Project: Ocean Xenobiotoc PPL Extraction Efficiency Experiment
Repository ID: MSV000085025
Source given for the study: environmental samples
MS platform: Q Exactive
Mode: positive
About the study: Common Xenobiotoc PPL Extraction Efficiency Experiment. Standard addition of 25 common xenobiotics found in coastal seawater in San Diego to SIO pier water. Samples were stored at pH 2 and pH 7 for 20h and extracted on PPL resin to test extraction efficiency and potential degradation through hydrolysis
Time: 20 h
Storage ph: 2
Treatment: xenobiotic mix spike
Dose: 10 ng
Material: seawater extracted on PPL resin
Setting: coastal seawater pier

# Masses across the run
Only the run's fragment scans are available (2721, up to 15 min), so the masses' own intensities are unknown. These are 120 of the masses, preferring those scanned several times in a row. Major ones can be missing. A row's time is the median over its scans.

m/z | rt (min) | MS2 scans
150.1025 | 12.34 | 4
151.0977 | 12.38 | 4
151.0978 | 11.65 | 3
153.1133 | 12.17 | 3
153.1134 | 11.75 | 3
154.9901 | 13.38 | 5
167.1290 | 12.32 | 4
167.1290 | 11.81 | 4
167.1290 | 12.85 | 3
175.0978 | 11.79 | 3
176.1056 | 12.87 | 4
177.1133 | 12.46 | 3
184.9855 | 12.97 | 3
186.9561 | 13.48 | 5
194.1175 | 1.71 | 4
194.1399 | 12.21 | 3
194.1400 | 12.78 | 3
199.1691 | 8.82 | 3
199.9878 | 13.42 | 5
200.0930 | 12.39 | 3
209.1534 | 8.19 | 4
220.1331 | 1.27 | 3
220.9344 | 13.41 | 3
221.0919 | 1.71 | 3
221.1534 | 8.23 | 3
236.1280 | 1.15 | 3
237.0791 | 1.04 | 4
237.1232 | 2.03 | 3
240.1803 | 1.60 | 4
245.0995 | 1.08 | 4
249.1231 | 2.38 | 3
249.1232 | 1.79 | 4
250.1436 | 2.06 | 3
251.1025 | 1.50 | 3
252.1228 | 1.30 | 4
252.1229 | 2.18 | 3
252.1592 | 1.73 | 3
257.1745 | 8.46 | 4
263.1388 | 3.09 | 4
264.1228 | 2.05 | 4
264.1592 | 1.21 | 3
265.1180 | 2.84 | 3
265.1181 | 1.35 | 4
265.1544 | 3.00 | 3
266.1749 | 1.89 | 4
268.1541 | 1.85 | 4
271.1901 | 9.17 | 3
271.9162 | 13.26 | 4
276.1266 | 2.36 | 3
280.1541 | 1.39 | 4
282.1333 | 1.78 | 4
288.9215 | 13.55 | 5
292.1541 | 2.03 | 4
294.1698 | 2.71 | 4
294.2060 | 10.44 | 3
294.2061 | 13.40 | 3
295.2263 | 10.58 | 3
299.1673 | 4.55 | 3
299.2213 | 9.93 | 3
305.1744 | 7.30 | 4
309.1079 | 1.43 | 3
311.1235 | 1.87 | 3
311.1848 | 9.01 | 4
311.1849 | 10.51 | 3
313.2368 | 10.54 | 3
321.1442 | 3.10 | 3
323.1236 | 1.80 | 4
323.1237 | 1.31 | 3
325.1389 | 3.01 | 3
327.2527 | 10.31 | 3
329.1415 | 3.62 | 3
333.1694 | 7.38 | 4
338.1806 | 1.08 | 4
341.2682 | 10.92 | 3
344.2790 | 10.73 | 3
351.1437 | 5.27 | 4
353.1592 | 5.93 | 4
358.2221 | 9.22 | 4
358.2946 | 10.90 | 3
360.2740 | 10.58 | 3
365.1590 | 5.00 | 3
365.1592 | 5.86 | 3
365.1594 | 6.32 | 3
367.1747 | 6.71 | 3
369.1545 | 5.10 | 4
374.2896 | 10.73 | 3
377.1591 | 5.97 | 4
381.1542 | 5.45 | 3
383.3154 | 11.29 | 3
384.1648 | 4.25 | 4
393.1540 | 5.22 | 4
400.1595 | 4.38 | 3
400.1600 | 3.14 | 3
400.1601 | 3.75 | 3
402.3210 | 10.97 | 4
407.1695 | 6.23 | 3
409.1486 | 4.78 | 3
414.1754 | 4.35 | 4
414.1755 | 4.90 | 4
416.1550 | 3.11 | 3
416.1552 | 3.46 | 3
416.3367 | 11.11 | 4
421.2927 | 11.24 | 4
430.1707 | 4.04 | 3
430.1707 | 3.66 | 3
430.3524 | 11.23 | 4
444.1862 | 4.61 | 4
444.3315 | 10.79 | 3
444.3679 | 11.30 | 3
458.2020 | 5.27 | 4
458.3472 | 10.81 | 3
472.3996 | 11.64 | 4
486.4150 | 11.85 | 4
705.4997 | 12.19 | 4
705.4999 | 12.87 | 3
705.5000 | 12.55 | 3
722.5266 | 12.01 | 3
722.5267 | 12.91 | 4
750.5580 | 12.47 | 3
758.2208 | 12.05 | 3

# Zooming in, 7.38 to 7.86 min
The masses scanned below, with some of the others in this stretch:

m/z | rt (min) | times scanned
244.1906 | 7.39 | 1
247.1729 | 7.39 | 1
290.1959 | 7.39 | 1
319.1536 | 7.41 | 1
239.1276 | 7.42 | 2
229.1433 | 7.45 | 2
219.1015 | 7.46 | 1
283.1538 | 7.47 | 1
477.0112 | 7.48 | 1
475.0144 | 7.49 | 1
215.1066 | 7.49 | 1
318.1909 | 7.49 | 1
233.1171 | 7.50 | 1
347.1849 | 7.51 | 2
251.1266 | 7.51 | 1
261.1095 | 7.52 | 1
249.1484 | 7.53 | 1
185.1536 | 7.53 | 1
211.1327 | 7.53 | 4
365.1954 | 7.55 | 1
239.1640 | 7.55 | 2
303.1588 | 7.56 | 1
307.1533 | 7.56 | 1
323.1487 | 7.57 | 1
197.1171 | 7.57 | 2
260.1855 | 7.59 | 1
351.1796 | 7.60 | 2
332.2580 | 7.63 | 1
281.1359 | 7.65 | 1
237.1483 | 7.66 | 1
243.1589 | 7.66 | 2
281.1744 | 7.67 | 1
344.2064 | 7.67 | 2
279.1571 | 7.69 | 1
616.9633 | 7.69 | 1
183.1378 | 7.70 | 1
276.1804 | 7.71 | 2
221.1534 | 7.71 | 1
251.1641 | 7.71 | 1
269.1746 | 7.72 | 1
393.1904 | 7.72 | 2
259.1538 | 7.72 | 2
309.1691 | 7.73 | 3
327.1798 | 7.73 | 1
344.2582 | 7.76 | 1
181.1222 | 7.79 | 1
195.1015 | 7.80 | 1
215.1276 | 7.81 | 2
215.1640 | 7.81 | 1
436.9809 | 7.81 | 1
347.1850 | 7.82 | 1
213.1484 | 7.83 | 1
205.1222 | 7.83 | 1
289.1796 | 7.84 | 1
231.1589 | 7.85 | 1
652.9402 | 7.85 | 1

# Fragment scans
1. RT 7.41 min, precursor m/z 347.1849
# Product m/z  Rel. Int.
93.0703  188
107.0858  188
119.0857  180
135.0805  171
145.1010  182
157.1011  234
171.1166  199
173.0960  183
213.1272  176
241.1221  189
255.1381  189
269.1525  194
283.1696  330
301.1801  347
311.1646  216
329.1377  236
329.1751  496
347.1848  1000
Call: Composition C20H27O5+; not identified further.
Assigned peaks:
- m/z 93.0703 C7H9+
- m/z 107.0858 C8H11+
- m/z 119.0857 C9H11+
- m/z 135.0805 C9H11O+
- m/z 145.1010 C11H13+
- m/z 157.1011 C12H13+
- m/z 171.1166 C13H15+
- m/z 173.0960 C12H13O+
- m/z 213.1272 C15H17O+
- m/z 241.1221 C16H17O2+
- m/z 255.1381 C17H19O2+ (loss of C3H8O3)
- m/z 283.1696 C19H23O2+ (loss of CH2O2 + H2O)
- m/z 301.1801 C19H25O3+ (loss of CH2O2)
- m/z 311.1646 C20H23O3+ (loss of 2 H2O)
- m/z 329.1751 C20H25O4+ (loss of H2O)
- m/z 347.1848 precursor

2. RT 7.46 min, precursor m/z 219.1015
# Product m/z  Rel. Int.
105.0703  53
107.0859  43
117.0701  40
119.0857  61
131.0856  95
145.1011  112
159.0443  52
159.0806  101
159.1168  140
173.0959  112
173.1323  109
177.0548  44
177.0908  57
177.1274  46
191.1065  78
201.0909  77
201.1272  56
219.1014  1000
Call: Composition C13H15O3+; not identified further.
Assigned peaks:
- m/z 105.0703 C8H9+
- m/z 107.0859 C8H11+
- m/z 117.0701 C9H9+
- m/z 119.0857 C9H11+
- m/z 131.0856 C10H11+ (loss of C3H4O3)
- m/z 145.1011 C11H13+ (loss of C2H2O3)
- m/z 159.0443 C10H7O2+ (loss of C3H8O)
- m/z 159.0806 C11H11O+ (loss of C2H4O2)
- m/z 173.0959 C12H13O+ (loss of CH2O2)
- m/z 177.0548 C10H9O3+ (loss of C3H6)
- m/z 177.0908 C11H13O2+ (loss of C2H2O)
- m/z 191.1065 C12H15O2+ (loss of CO)
- m/z 201.0909 C13H13O2+ (loss of H2O)
- m/z 219.1014 precursor

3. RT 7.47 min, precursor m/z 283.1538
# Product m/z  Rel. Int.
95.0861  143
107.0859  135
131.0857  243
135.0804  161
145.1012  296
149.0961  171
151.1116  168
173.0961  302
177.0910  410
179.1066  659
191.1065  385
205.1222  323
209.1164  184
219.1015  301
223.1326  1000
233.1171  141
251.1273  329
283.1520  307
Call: C15H23O5+; most likely C15H22O5 as [M+H]+. No structure assigned.
Assigned peaks:
- m/z 95.0861 C7H11+
- m/z 107.0859 C8H11+
- m/z 131.0857 C10H11+
- m/z 135.0804 C9H11O+
- m/z 145.1012 C11H13+
- m/z 149.0961 C10H13O+
- m/z 151.1116 C10H15O+
- m/z 173.0961 C12H13O+
- m/z 177.0910 C11H13O2+
- m/z 179.1066 C11H15O2+
- m/z 191.1065 C12H15O2+ (loss of C3H8O3)
- m/z 205.1222 C13H17O2+ (loss of C2H6O3)
- m/z 219.1015 C13H15O3+
- m/z 223.1326 C13H19O3+ (loss of C2H4O2)
- m/z 233.1171 C14H17O3+
- m/z 283.1520 precursor

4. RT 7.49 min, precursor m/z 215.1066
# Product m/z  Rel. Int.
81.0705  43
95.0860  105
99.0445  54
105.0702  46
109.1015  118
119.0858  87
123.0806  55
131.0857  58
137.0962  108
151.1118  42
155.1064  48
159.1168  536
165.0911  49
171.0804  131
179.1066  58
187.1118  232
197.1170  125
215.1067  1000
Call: Composition C14H15O2+; not identified further.
Assigned peaks:
- m/z 81.0705 C6H9+
- m/z 95.0860 C7H11+
- m/z 99.0445 C5H7O2+
- m/z 105.0702 C8H9+
- m/z 119.0858 C9H11+ (loss of C5H4O2)
- m/z 123.0806 C8H11O+ (loss of C6H4O)
- m/z 131.0857 C10H11+ (loss of C4H4O2)
- m/z 159.1168 C12H15+ (loss of C2O2)
- m/z 165.0911 C10H13O2+ (loss of C4H2)
- m/z 171.0804 C12H11O+ (loss of C2H4O)
- m/z 187.1118 C13H15O+ (loss of CO)
- m/z 215.1067 precursor

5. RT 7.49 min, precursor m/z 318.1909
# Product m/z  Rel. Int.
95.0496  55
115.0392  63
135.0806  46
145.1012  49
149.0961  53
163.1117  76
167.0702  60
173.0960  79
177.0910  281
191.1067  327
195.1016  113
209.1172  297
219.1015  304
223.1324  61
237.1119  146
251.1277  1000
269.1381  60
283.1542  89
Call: C15H28NO6+; most likely C15H24O6 as [M+NH4]+. No structure assigned.
Assigned peaks:
- m/z 95.0496 C6H7O+
- m/z 115.0392 C5H7O3+
- m/z 135.0806 C9H11O+
- m/z 145.1012 C11H13+
- m/z 149.0961 C10H13O+
- m/z 163.1117 C11H15O+
- m/z 167.0702 C9H11O3+
- m/z 173.0960 C12H13O+
- m/z 191.1067 C12H15O2+
- m/z 209.1172 C12H17O3+
- m/z 219.1015 C13H15O3+
- m/z 223.1324 C13H19O3+
- m/z 237.1119 C13H17O4+
- m/z 251.1277 C14H19O4+
- m/z 269.1381 C14H21O5+
- m/z 283.1542 C15H23O5+ (loss of H2O + NH3)

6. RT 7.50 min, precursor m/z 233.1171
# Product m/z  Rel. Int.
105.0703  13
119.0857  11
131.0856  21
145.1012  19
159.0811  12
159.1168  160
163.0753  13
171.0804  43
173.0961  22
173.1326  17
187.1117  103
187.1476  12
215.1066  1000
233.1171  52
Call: Composition C14H17O3+; not identified further.
Assigned peaks:
- m/z 159.1168 C12H15+ (loss of C2H2O3)
- m/z 171.0804 C12H11O+ (loss of C2H6O2)
- m/z 187.1117 C13H15O+ (loss of CH2O2)
- m/z 215.1066 C14H15O2+ (loss of H2O)
- m/z 233.1171 precursor

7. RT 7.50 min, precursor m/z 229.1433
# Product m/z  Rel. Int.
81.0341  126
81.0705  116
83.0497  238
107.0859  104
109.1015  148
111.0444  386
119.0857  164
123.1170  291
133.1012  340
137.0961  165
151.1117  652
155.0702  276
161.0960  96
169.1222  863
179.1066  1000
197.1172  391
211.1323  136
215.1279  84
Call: C12H21O4+; most likely C12H20O4 as [M+H]+. No structure assigned.
Assigned peaks:
- m/z 81.0341 C5H5O+
- m/z 81.0705 C6H9+
- m/z 83.0497 C5H7O+
- m/z 107.0859 C8H11+
- m/z 109.1015 C8H13+
- m/z 111.0444 C6H7O2+
- m/z 119.0857 C9H11+
- m/z 123.1170 C9H15+
- m/z 137.0961 C9H13O+ (loss of C3H8O3)
- m/z 151.1117 C10H15O+ (loss of C2H6O3)
- m/z 155.0702 C8H11O3+ (loss of C4H10O)
- m/z 161.0960 C11H13O+
- m/z 169.1222 C10H17O2+ (loss of C2H4O2)
- m/z 179.1066 C11H15O2+
- m/z 197.1172 C11H17O3+ (loss of CH4O)
- m/z 215.1279 C11H19O4+ (loss of CH2)

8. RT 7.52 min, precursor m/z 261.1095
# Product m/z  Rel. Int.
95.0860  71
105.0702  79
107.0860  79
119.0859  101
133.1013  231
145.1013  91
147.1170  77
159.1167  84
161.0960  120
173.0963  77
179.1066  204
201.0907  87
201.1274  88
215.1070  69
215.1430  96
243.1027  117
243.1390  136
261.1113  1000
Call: C13H18NaO4+; most likely C13H18O4 as [M+Na]+. No structure assigned.
Assigned peaks:
- m/z 95.0860 C7H11+
- m/z 105.0702 C8H9+
- m/z 107.0860 C8H11+
- m/z 119.0859 C9H11+
- m/z 145.1013 C11H13+
- m/z 147.1170 C11H15+
- m/z 159.1167 C12H15+
- m/z 161.0960 C11H13O+
- m/z 173.0963 C12H13O+
- m/z 179.1066 C11H15O2+ (loss of C2H3NaO2)
- m/z 201.0907 C13H13O2+
- m/z 261.1113 precursor

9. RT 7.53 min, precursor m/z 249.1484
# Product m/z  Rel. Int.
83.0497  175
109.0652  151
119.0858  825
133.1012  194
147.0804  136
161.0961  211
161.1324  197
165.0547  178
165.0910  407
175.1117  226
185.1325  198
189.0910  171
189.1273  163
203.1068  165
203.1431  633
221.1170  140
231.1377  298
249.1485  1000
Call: C15H21O3+; most likely C15H20O3 as [M+H]+. No structure assigned.
Assigned peaks:
- m/z 83.0497 C5H7O+
- m/z 109.0652 C7H9O+
- m/z 119.0858 C9H11+
- m/z 147.0804 C10H11O+
- m/z 161.0961 C11H13O+ (loss of C4H8O2)
- m/z 161.1324 C12H17+ (loss of C3H4O3)
- m/z 165.0547 C9H9O3+ (loss of C6H12)
- m/z 165.0910 C10H13O2+ (loss of C5H8O)
- m/z 175.1117 C12H15O+ (loss of C3H6O2)
- m/z 185.1325 C14H17+ (loss of CH2O2 + H2O)
- m/z 189.0910 C12H13O2+ (loss of C3H8O)
- m/z 189.1273 C13H17O+ (loss of C2H4O2)
- m/z 203.1068 C13H15O2+ (loss of C2H6O)
- m/z 203.1431 C14H19O+ (loss of CH2O2)
- m/z 221.1170 C13H17O3+ (loss of C2H4)
- m/z 231.1377 C15H19O2+ (loss of H2O)
- m/z 249.1485 precursor

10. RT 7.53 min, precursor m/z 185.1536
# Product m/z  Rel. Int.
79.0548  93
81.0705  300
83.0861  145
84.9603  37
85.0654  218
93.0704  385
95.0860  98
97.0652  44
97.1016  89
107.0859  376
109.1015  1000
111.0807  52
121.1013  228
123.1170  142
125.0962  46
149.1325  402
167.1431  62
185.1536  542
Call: C11H21O2+; most likely C11H20O2 as [M+H]+. No structure assigned.
Assigned peaks:
- m/z 79.0548 C6H7+
- m/z 81.0705 C6H9+
- m/z 83.0861 C6H11+
- m/z 85.0654 C5H9O+
- m/z 93.0704 C7H9+
- m/z 95.0860 C7H11+ (loss of C4H10O2)
- m/z 97.0652 C6H9O+ (loss of C5H12O)
- m/z 97.1016 C7H13+ (loss of C4H8O2)
- m/z 107.0859 C8H11+
- m/z 109.1015 C8H13+ (loss of C3H8O2)
- m/z 111.0807 C7H11O+ (loss of C4H10O)
- m/z 123.1170 C9H15+ (loss of C2H6O2)
- m/z 125.0962 C8H13O+ (loss of C3H8O)
- m/z 149.1325 C11H17+ (loss of 2 H2O)
- m/z 167.1431 C11H19O+ (loss of H2O)
- m/z 185.1536 precursor

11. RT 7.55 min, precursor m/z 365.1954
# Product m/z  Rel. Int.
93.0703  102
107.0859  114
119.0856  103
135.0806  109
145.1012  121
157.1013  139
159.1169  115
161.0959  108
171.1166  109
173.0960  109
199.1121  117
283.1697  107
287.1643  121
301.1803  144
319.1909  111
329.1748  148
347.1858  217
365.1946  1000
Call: Composition C20H29O6+; not identified further.
Assigned peaks:
- m/z 93.0703 C7H9+
- m/z 107.0859 C8H11+
- m/z 119.0856 C9H11+
- m/z 135.0806 C9H11O+
- m/z 145.1012 C11H13+
- m/z 157.1013 C12H13+
- m/z 159.1169 C12H15+
- m/z 161.0959 C11H13O+
- m/z 171.1166 C13H15+
- m/z 173.0960 C12H13O+
- m/z 199.1121 C14H15O+
- m/z 283.1697 C19H23O2+
- m/z 287.1643 C18H23O3+ (loss of C2H6O3)
- m/z 301.1803 C19H25O3+ (loss of CH2O2 + H2O)
- m/z 319.1909 C19H27O4+ (loss of CH2O2)
- m/z 329.1748 C20H25O4+ (loss of 2 H2O)
- m/z 347.1858 C20H27O5+ (loss of H2O)
- m/z 365.1946 precursor

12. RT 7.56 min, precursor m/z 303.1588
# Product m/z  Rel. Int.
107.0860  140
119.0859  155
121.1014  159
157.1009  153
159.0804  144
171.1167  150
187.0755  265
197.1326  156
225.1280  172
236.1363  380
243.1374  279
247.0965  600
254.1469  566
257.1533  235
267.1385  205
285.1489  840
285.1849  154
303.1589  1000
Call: Composition C18H23O4+; not identified further.
Assigned peaks:
- m/z 107.0860 C8H11+
- m/z 119.0859 C9H11+
- m/z 157.1009 C12H13+
- m/z 159.0804 C11H11O+
- m/z 171.1167 C13H15+
- m/z 187.0755 C12H11O2+
- m/z 197.1326 C15H17+
- m/z 225.1280 C16H17O+ (loss of C2H6O3)
- m/z 247.0965 C14H15O4+ (loss of C4H8)
- m/z 257.1533 C17H21O2+ (loss of CH2O2)
- m/z 267.1385 C18H19O2+ (loss of 2 H2O)
- m/z 285.1489 C18H21O3+ (loss of H2O)
- m/z 303.1589 precursor

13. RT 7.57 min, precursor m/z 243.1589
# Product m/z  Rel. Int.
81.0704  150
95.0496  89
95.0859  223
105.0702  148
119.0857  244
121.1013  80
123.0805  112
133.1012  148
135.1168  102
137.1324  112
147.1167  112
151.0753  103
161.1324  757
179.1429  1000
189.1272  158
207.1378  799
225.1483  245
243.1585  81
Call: Composition C13H23O4+; not identified further.
Assigned peaks:
- m/z 81.0704 C6H9+
- m/z 95.0496 C6H7O+
- m/z 95.0859 C7H11+
- m/z 105.0702 C8H9+
- m/z 119.0857 C9H11+
- m/z 123.0805 C8H11O+
- m/z 135.1168 C10H15+
- m/z 137.1324 C10H17+
- m/z 147.1167 C11H15+
- m/z 161.1324 C12H17+
- m/z 179.1429 C12H19O+ (loss of CH2O2 + H2O)
- m/z 189.1272 C13H17O+ (loss of 3 H2O)
- m/z 207.1378 C13H19O2+ (loss of 2 H2O)
- m/z 225.1483 C13H21O3+ (loss of H2O)
- m/z 243.1585 precursor

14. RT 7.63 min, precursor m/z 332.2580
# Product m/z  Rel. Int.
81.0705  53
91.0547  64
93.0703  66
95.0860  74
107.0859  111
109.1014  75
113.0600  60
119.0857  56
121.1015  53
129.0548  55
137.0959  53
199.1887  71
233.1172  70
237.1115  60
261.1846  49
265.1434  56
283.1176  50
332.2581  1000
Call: Composition C21H34NO2+; not identified further.
Assigned peaks:
- m/z 81.0705 C6H9+
- m/z 91.0547 C7H7+
- m/z 93.0703 C7H9+
- m/z 95.0860 C7H11+
- m/z 107.0859 C8H11+
- m/z 109.1014 C8H13+
- m/z 113.0600 C6H9O2+
- m/z 119.0857 C9H11+
- m/z 137.0959 C9H13O+
- m/z 261.1846 C17H25O2+ (loss of C4H9N)
- m/z 332.2581 precursor

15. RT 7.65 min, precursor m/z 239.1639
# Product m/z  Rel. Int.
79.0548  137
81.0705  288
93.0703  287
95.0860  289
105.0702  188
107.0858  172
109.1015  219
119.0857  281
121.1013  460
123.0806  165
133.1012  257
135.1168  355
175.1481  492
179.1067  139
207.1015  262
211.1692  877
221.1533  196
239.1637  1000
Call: Level 3: related to the [M+H-H2O]+ ion of 5-hydroxyculmorin, CC1(C)C(O)CCC2(C)C3C(O)CC2(C)C(O)C31, with +O -CH2 (+1.9793 Da). 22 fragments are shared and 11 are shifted. That gives C14H23O3+. The scaffold is a hypothesis.
Assigned peaks:
- m/z 79.0548 C6H7+
- m/z 81.0705 C6H9+
- m/z 93.0703 C7H9+
- m/z 95.0860 C7H11+
- m/z 105.0702 C8H9+
- m/z 107.0858 C8H11+
- m/z 109.1015 C8H13+
- m/z 119.0857 C9H11+
- m/z 123.0806 C8H11O+
- m/z 135.1168 C10H15+
- m/z 175.1481 C13H19+ (loss of CH2O2 + H2O)
- m/z 221.1533 C14H21O2+ (loss of H2O)
- m/z 239.1637 precursor

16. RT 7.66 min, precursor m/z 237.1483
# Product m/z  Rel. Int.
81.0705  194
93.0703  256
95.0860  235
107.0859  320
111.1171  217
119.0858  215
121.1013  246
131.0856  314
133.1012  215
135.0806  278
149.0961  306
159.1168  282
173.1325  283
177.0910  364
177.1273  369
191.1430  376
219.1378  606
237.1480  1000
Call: C14H21O3+; most likely C14H20O3 as [M+H]+. No structure assigned.
Assigned peaks:
- m/z 81.0705 C6H9+
- m/z 93.0703 C7H9+
- m/z 95.0860 C7H11+
- m/z 107.0859 C8H11+
- m/z 111.1171 C8H15+
- m/z 119.0858 C9H11+
- m/z 131.0856 C10H11+
- m/z 135.0806 C9H11O+
- m/z 149.0961 C10H13O+ (loss of C4H8O2)
- m/z 159.1168 C12H15+ (loss of C2H6O3)
- m/z 173.1325 C13H17+ (loss of CH2O2 + H2O)
- m/z 177.0910 C11H13O2+ (loss of C3H8O)
- m/z 177.1273 C12H17O+ (loss of C2H4O2)
- m/z 191.1430 C13H19O+ (loss of CH2O2)
- m/z 219.1378 C14H19O2+ (loss of H2O)
- m/z 237.1480 precursor
Structure candidates for C14H20O3 [M+H]+, most likely first:
- CC(=O)C=C(C)C12OOC(C=C1C)CC2(C)C 0.09
- foedanolide, CCCCC1C(=O)C(C)=C(C)C12CCC(=O)O2 0.04
- other 0.87

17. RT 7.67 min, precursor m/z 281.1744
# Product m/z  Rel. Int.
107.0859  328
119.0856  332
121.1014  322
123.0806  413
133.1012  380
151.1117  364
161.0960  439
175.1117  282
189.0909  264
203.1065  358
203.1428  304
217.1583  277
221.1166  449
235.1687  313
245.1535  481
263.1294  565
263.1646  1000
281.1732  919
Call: Composition C16H25O4+; not identified further.
Assigned peaks:
- m/z 107.0859 C8H11+
- m/z 119.0856 C9H11+
- m/z 123.0806 C8H11O+
- m/z 151.1117 C10H15O+
- m/z 161.0960 C11H13O+
- m/z 175.1117 C12H15O+
- m/z 203.1065 C13H15O2+
- m/z 203.1428 C14H19O+ (loss of C2H6O3)
- m/z 217.1583 C15H21O+ (loss of CH2O2 + H2O)
- m/z 245.1535 C16H21O2+ (loss of 2 H2O)
- m/z 263.1646 C16H23O3+ (loss of H2O)
- m/z 281.1732 precursor

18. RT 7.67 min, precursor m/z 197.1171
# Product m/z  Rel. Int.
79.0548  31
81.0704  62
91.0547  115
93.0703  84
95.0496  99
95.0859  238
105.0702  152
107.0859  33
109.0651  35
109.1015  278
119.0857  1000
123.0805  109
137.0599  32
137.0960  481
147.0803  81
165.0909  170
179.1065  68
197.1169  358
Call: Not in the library, but it fragments like Methyl jasmonate (CCC=CCC1C(=O)CCC1CC(=O)OC) offset by -28.0313 = -C2H4. 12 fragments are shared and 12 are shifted. Ion C11H17O3+, neutral C11H16O3. The formula is firmer than the structure.
Assigned peaks:
- m/z 79.0548 C6H7+
- m/z 81.0704 C6H9+
- m/z 91.0547 C7H7+
- m/z 93.0703 C7H9+
- m/z 95.0496 C6H7O+
- m/z 95.0859 C7H11+
- m/z 105.0702 C8H9+ (loss of C3H8O3)
- m/z 107.0859 C8H11+ (loss of C3H6O3)
- m/z 109.0651 C7H9O+ (loss of C4H8O2)
- m/z 109.1015 C8H13+ (loss of C3H4O3)
- m/z 119.0857 C9H11+ (loss of C2H6O3)
- m/z 123.0805 C8H11O+ (loss of C3H6O2)
- m/z 137.0599 C8H9O2+ (loss of C3H8O)
- m/z 137.0960 C9H13O+ (loss of C2H4O2)
- m/z 147.0803 C10H11O+
- m/z 165.0909 C10H13O2+ (loss of CH4O)
- m/z 179.1065 C11H15O2+ (loss of H2O)
- m/z 197.1169 precursor

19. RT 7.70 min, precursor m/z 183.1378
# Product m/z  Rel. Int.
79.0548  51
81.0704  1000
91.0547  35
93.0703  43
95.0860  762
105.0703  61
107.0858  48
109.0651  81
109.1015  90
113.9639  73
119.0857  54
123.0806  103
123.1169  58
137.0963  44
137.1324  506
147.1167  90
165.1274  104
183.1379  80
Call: Composition C11H19O2+; not identified further.
Assigned peaks:
- m/z 79.0548 C6H7+
- m/z 81.0704 C6H9+
- m/z 93.0703 C7H9+ (loss of C4H10O2)
- m/z 95.0860 C7H11+ (loss of C4H8O2)
- m/z 105.0703 C8H9+
- m/z 107.0858 C8H11+ (loss of C3H8O2)
- m/z 109.0651 C7H9O+ (loss of C4H10O)
- m/z 109.1015 C8H13+ (loss of C3H6O2)
- m/z 119.0857 C9H11+
- m/z 123.0806 C8H11O+ (loss of C3H8O)
- m/z 123.1169 C9H15+ (loss of C2H4O2)
- m/z 137.0963 C9H13O+ (loss of C2H6O)
- m/z 137.1324 C10H17+ (loss of CH2O2)
- m/z 147.1167 C11H15+ (loss of 2 H2O)
- m/z 165.1274 C11H17O+ (loss of H2O)
- m/z 183.1379 precursor

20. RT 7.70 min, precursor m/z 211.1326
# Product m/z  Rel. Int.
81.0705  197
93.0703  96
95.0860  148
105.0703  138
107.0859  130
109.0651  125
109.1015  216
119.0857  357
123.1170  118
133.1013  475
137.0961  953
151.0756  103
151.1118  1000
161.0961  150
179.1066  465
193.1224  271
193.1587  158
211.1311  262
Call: Level 3: related to the [M+H]+ ion of Methyl jasmonate, CCC=CCC1C(=O)CCC1CC(=O)OC, with -CH2 (-14.0157 Da). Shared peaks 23, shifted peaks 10. Likely C12H18O3, observed as [M+H]+. Suggests one CH2 fewer (demethylated form or lower homolog). Treat the relationship as a lead only.
Assigned peaks:
- m/z 81.0705 C6H9+
- m/z 93.0703 C7H9+
- m/z 95.0860 C7H11+
- m/z 105.0703 C8H9+
- m/z 107.0859 C8H11+
- m/z 109.0651 C7H9O+
- m/z 109.1015 C8H13+
- m/z 119.0857 C9H11+ (loss of C3H8O3)
- m/z 123.1170 C9H15+ (loss of C3H4O3)
- m/z 137.0961 C9H13O+ (loss of C3H6O2)
- m/z 151.0756 C9H11O2+ (loss of C3H8O)
- m/z 151.1118 C10H15O+ (loss of C2H4O2)
- m/z 161.0961 C11H13O+
- m/z 179.1066 C11H15O2+ (loss of CH4O)
- m/z 193.1224 C12H17O2+ (loss of H2O)
- m/z 211.1311 precursor

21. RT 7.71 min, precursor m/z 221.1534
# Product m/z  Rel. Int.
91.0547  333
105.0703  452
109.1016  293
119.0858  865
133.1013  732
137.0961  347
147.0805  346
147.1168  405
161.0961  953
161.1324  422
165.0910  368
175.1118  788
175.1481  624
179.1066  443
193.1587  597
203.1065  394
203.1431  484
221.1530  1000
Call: Composition C14H21O2+; not identified further.
Assigned peaks:
- m/z 91.0547 C7H7+
- m/z 105.0703 C8H9+
- m/z 109.1016 C8H13+
- m/z 119.0858 C9H11+
- m/z 137.0961 C9H13O+ (loss of C5H8O)
- m/z 147.0805 C10H11O+ (loss of C4H10O)
- m/z 147.1168 C11H15+ (loss of C3H6O2)
- m/z 161.0961 C11H13O+ (loss of C3H8O)
- m/z 161.1324 C12H17+ (loss of C2H4O2)
- m/z 165.0910 C10H13O2+ (loss of C4H8)
- m/z 175.1118 C12H15O+ (loss of C2H6O)
- m/z 175.1481 C13H19+ (loss of CH2O2)
- m/z 179.1066 C11H15O2+ (loss of C3H6)
- m/z 193.1587 C13H21O+ (loss of CO)
- m/z 203.1431 C14H19O+ (loss of H2O)
- m/z 221.1530 precursor

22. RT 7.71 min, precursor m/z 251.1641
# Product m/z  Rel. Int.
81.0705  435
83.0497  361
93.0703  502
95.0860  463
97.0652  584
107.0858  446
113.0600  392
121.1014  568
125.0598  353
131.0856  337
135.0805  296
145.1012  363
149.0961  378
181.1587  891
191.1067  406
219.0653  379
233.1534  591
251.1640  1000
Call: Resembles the [M+H-2H2O]+ spectrum of Dihydroartemisinin (CC1CCC2C(C)C(O)OC3OC4(C)CCC1C32OO4, m/z 249.1485); the precursor differs by +H2. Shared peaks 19, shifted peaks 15. That gives C15H23O3+. The formula is firmer than the structure.
Assigned peaks:
- m/z 81.0705 C6H9+
- m/z 83.0497 C5H7O+
- m/z 93.0703 C7H9+
- m/z 95.0860 C7H11+
- m/z 97.0652 C6H9O+
- m/z 107.0858 C8H11+
- m/z 125.0598 C7H9O2+
- m/z 131.0856 C10H11+
- m/z 135.0805 C9H11O+
- m/z 145.1012 C11H13+
- m/z 149.0961 C10H13O+
- m/z 191.1067 C12H15O2+ (loss of C3H8O)
- m/z 233.1534 C15H21O2+ (loss of H2O)
- m/z 251.1640 precursor

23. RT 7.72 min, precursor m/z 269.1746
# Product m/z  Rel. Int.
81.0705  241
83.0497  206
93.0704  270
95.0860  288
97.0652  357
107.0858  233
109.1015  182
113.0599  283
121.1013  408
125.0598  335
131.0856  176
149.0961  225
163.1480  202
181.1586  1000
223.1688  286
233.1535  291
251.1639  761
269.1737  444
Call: Composition C15H25O4+; not identified further.
Assigned peaks:
- m/z 81.0705 C6H9+
- m/z 83.0497 C5H7O+
- m/z 93.0704 C7H9+
- m/z 95.0860 C7H11+
- m/z 97.0652 C6H9O+
- m/z 107.0858 C8H11+
- m/z 109.1015 C8H13+
- m/z 113.0599 C6H9O2+
- m/z 125.0598 C7H9O2+
- m/z 131.0856 C10H11+
- m/z 149.0961 C10H13O+
- m/z 163.1480 C12H19+
- m/z 181.1586 C12H21O+ (loss of C3H4O3)
- m/z 223.1688 C14H23O2+ (loss of CH2O2)
- m/z 233.1535 C15H21O2+ (loss of 2 H2O)
- m/z 251.1639 C15H23O3+ (loss of H2O)
- m/z 269.1737 precursor

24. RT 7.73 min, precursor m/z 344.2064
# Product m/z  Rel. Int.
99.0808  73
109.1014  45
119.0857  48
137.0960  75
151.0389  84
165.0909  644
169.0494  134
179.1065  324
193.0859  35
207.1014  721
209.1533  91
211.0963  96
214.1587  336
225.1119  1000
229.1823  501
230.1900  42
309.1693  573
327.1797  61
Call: Composition C17H30NO6+; not identified further.
Assigned peaks:
- m/z 99.0808 C6H11O+
- m/z 109.1014 C8H13+
- m/z 119.0857 C9H11+
- m/z 137.0960 C9H13O+
- m/z 151.0389 C8H7O3+
- m/z 165.0909 C10H13O2+
- m/z 169.0494 C8H9O4+
- m/z 179.1065 C11H15O2+
- m/z 209.1533 C13H21O2+
- m/z 211.0963 C11H15O4+
- m/z 214.1587 C15H20N+
- m/z 225.1119 C12H17O4+
- m/z 229.1823 C16H23N+•
- m/z 230.1900 C16H24N+

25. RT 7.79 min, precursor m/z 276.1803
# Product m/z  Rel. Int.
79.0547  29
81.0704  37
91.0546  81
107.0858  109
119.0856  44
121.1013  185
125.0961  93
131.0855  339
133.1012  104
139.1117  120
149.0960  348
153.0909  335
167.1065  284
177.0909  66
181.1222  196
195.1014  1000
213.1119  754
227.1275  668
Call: C13H26NO5+; most likely C13H22O5 as [M+NH4]+. No structure assigned.
Assigned peaks:
- m/z 91.0546 C7H7+
- m/z 107.0858 C8H11+
- m/z 119.0856 C9H11+
- m/z 125.0961 C8H13O+
- m/z 131.0855 C10H11+
- m/z 139.1117 C9H15O+
- m/z 149.0960 C10H13O+
- m/z 167.1065 C10H15O2+
- m/z 177.0909 C11H13O2+
- m/z 181.1222 C11H17O2+
- m/z 195.1014 C11H15O3+
- m/z 213.1119 C11H17O4+
- m/z 227.1275 C12H19O4+
Structure candidates for C13H22O5 [M+NH4]+, most likely first:
- dimethyl 4-oxoundecanedioate, COC(=O)CCCCCCC(=O)CCC(=O)OC 0.43
- dimethyl 6-oxoundecanedioate, COC(=O)CCCCC(=O)CCCCC(=O)OC 0.09
- dimethyl 5-oxoundecanedioate, COC(=O)CCCCCC(=O)CCCC(=O)OC 0.06
- dimethyl 2-(4-oxobutyl)heptanedioate, COC(=O)CCCCC(CCCC=O)C(=O)OC 0.06
- other 0.36

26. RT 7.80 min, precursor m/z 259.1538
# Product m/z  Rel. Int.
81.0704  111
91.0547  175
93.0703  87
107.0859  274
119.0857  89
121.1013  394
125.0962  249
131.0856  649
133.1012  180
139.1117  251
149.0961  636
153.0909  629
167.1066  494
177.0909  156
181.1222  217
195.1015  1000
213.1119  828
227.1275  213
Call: Comes out with scan 25, and the two masses fit one molecule, C13H22O5, as [M+NH4]+ there and [M+H]+ here. The ion is then C13H23O5+.
Assigned peaks:
- m/z 81.0704 C6H9+
- m/z 91.0547 C7H7+
- m/z 93.0703 C7H9+
- m/z 107.0859 C8H11+
- m/z 119.0857 C9H11+
- m/z 125.0962 C8H13O+
- m/z 131.0856 C10H11+
- m/z 139.1117 C9H15O+
- m/z 149.0961 C10H13O+
- m/z 153.0909 C9H13O2+
- m/z 167.1066 C10H15O2+ (loss of C3H8O3)
- m/z 177.0909 C11H13O2+
- m/z 181.1222 C11H17O2+ (loss of C2H6O3)
- m/z 195.1015 C11H15O3+
- m/z 213.1119 C11H17O4+ (loss of C2H6O)
- m/z 227.1275 C12H19O4+ (loss of CH4O)

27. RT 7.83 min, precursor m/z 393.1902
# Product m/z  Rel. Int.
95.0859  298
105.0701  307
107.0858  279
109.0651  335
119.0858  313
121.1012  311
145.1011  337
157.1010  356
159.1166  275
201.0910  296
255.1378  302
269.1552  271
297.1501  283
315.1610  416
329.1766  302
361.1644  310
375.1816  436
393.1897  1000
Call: C21H29O7+; most likely C21H28O7 as [M+H]+. No structure assigned.
Assigned peaks:
- m/z 95.0859 C7H11+
- m/z 105.0701 C8H9+
- m/z 107.0858 C8H11+
- m/z 109.0651 C7H9O+
- m/z 119.0858 C9H11+
- m/z 145.1011 C11H13+
- m/z 157.1010 C12H13+
- m/z 159.1166 C12H15+
- m/z 201.0910 C13H13O2+
- m/z 255.1378 C17H19O2+
- m/z 269.1552 C18H21O2+
- m/z 297.1501 C19H21O3+
- m/z 361.1644 C20H25O6+ (loss of CH4O)
- m/z 375.1816 C21H27O6+ (loss of H2O)
- m/z 393.1897 precursor

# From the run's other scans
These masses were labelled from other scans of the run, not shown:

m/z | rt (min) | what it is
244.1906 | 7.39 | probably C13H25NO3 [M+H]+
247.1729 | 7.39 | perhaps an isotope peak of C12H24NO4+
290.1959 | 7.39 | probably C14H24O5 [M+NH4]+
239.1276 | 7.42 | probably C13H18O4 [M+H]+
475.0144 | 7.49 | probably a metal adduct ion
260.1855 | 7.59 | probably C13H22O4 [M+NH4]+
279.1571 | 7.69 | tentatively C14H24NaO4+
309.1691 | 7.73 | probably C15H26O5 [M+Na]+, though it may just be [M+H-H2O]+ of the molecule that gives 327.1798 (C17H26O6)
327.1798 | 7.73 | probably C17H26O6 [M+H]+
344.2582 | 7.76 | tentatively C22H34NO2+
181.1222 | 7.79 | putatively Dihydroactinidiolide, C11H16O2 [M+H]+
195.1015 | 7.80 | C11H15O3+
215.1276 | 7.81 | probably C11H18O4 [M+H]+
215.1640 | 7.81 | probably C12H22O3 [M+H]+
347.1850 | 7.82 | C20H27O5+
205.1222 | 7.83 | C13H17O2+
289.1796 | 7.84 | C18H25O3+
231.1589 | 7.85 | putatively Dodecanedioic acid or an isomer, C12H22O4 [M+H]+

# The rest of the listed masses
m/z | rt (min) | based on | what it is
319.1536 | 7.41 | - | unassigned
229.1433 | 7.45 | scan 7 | probably C12H20O4 [M+H]+
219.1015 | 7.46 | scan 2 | C13H15O3+
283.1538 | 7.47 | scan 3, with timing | probably [M+H-H2O]+ of the molecule that gives 318.1909 (C15H24O6)
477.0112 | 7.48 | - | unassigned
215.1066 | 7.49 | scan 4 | C14H15O2+
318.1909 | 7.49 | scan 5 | probably C15H24O6 [M+NH4]+
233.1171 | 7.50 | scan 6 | C14H17O3+
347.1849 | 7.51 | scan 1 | C20H27O5+
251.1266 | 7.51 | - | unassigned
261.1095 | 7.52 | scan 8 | probably C13H18O4 [M+Na]+
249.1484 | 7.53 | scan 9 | probably C15H20O3 [M+H]+
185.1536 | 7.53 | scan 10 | probably C11H20O2 [M+H]+
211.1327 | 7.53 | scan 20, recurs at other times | probably C12H18O3 [M+H]+ (perhaps background, or a peak's tail)
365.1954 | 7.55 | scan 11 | C20H29O6+
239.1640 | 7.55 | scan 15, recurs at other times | C14H23O3+ (perhaps background, or a peak's tail)
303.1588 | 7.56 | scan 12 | C18H23O4+
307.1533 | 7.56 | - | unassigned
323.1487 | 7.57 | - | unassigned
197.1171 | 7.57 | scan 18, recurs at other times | C11H17O3+ (perhaps background, or a peak's tail)
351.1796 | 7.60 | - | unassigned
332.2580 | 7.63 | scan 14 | C21H34NO2+
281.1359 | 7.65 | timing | probably [M+Na]+ of the molecule that gives 259.1538 (C13H22O5)
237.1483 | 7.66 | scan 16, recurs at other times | probably C14H20O3 [M+H]+ (perhaps background, or a peak's tail)
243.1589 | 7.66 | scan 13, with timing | probably [M+H]+ of the molecule that gives 260.1855 (C13H22O4)
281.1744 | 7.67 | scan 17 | C16H25O4+
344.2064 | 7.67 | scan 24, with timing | probably [M+NH4]+ of the molecule that gives 327.1798 (C17H26O6)
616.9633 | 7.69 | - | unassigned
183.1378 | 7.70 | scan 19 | C11H19O2+
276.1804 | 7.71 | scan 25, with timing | probably [M+NH4]+ of the molecule that gives 259.1538 (C13H22O5)
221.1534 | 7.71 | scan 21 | C14H21O2+
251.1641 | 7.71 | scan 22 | C15H23O3+
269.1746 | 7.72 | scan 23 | C15H25O4+
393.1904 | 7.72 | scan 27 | probably C21H28O7 [M+H]+
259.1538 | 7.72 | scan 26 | probably C13H22O5 [M+H]+
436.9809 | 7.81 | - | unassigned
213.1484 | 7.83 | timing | probably [M+H-H2O]+ of the molecule that gives 231.1589 (putatively Dodecanedioic acid or an isomer)
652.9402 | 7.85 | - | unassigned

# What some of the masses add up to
- At 7.49 min, 2 masses probably come from one molecule, C15H24O6: 318.1909 [M+NH4]+ and 283.1538 [M+H-H2O]+.
- At 7.59 min, 2 masses probably come from one molecule, C13H22O4: 260.1855 [M+NH4]+ and 243.1589 [M+H]+.
- At 7.72 min, 3 masses probably come from one molecule, C13H22O5: 259.1538 [M+H]+, 281.1359 [M+Na]+ and 276.1804 [M+NH4]+.
- At 7.73 min, 2 masses probably come from one molecule, C17H26O6: 327.1798 [M+H]+ and 344.2064 [M+NH4]+.
- At 7.85 min, 2 masses probably come from one molecule, putatively Dodecanedioic acid or an isomer (C12H22O4): 231.1589 [M+H]+ and 213.1484 [M+H-H2O]+.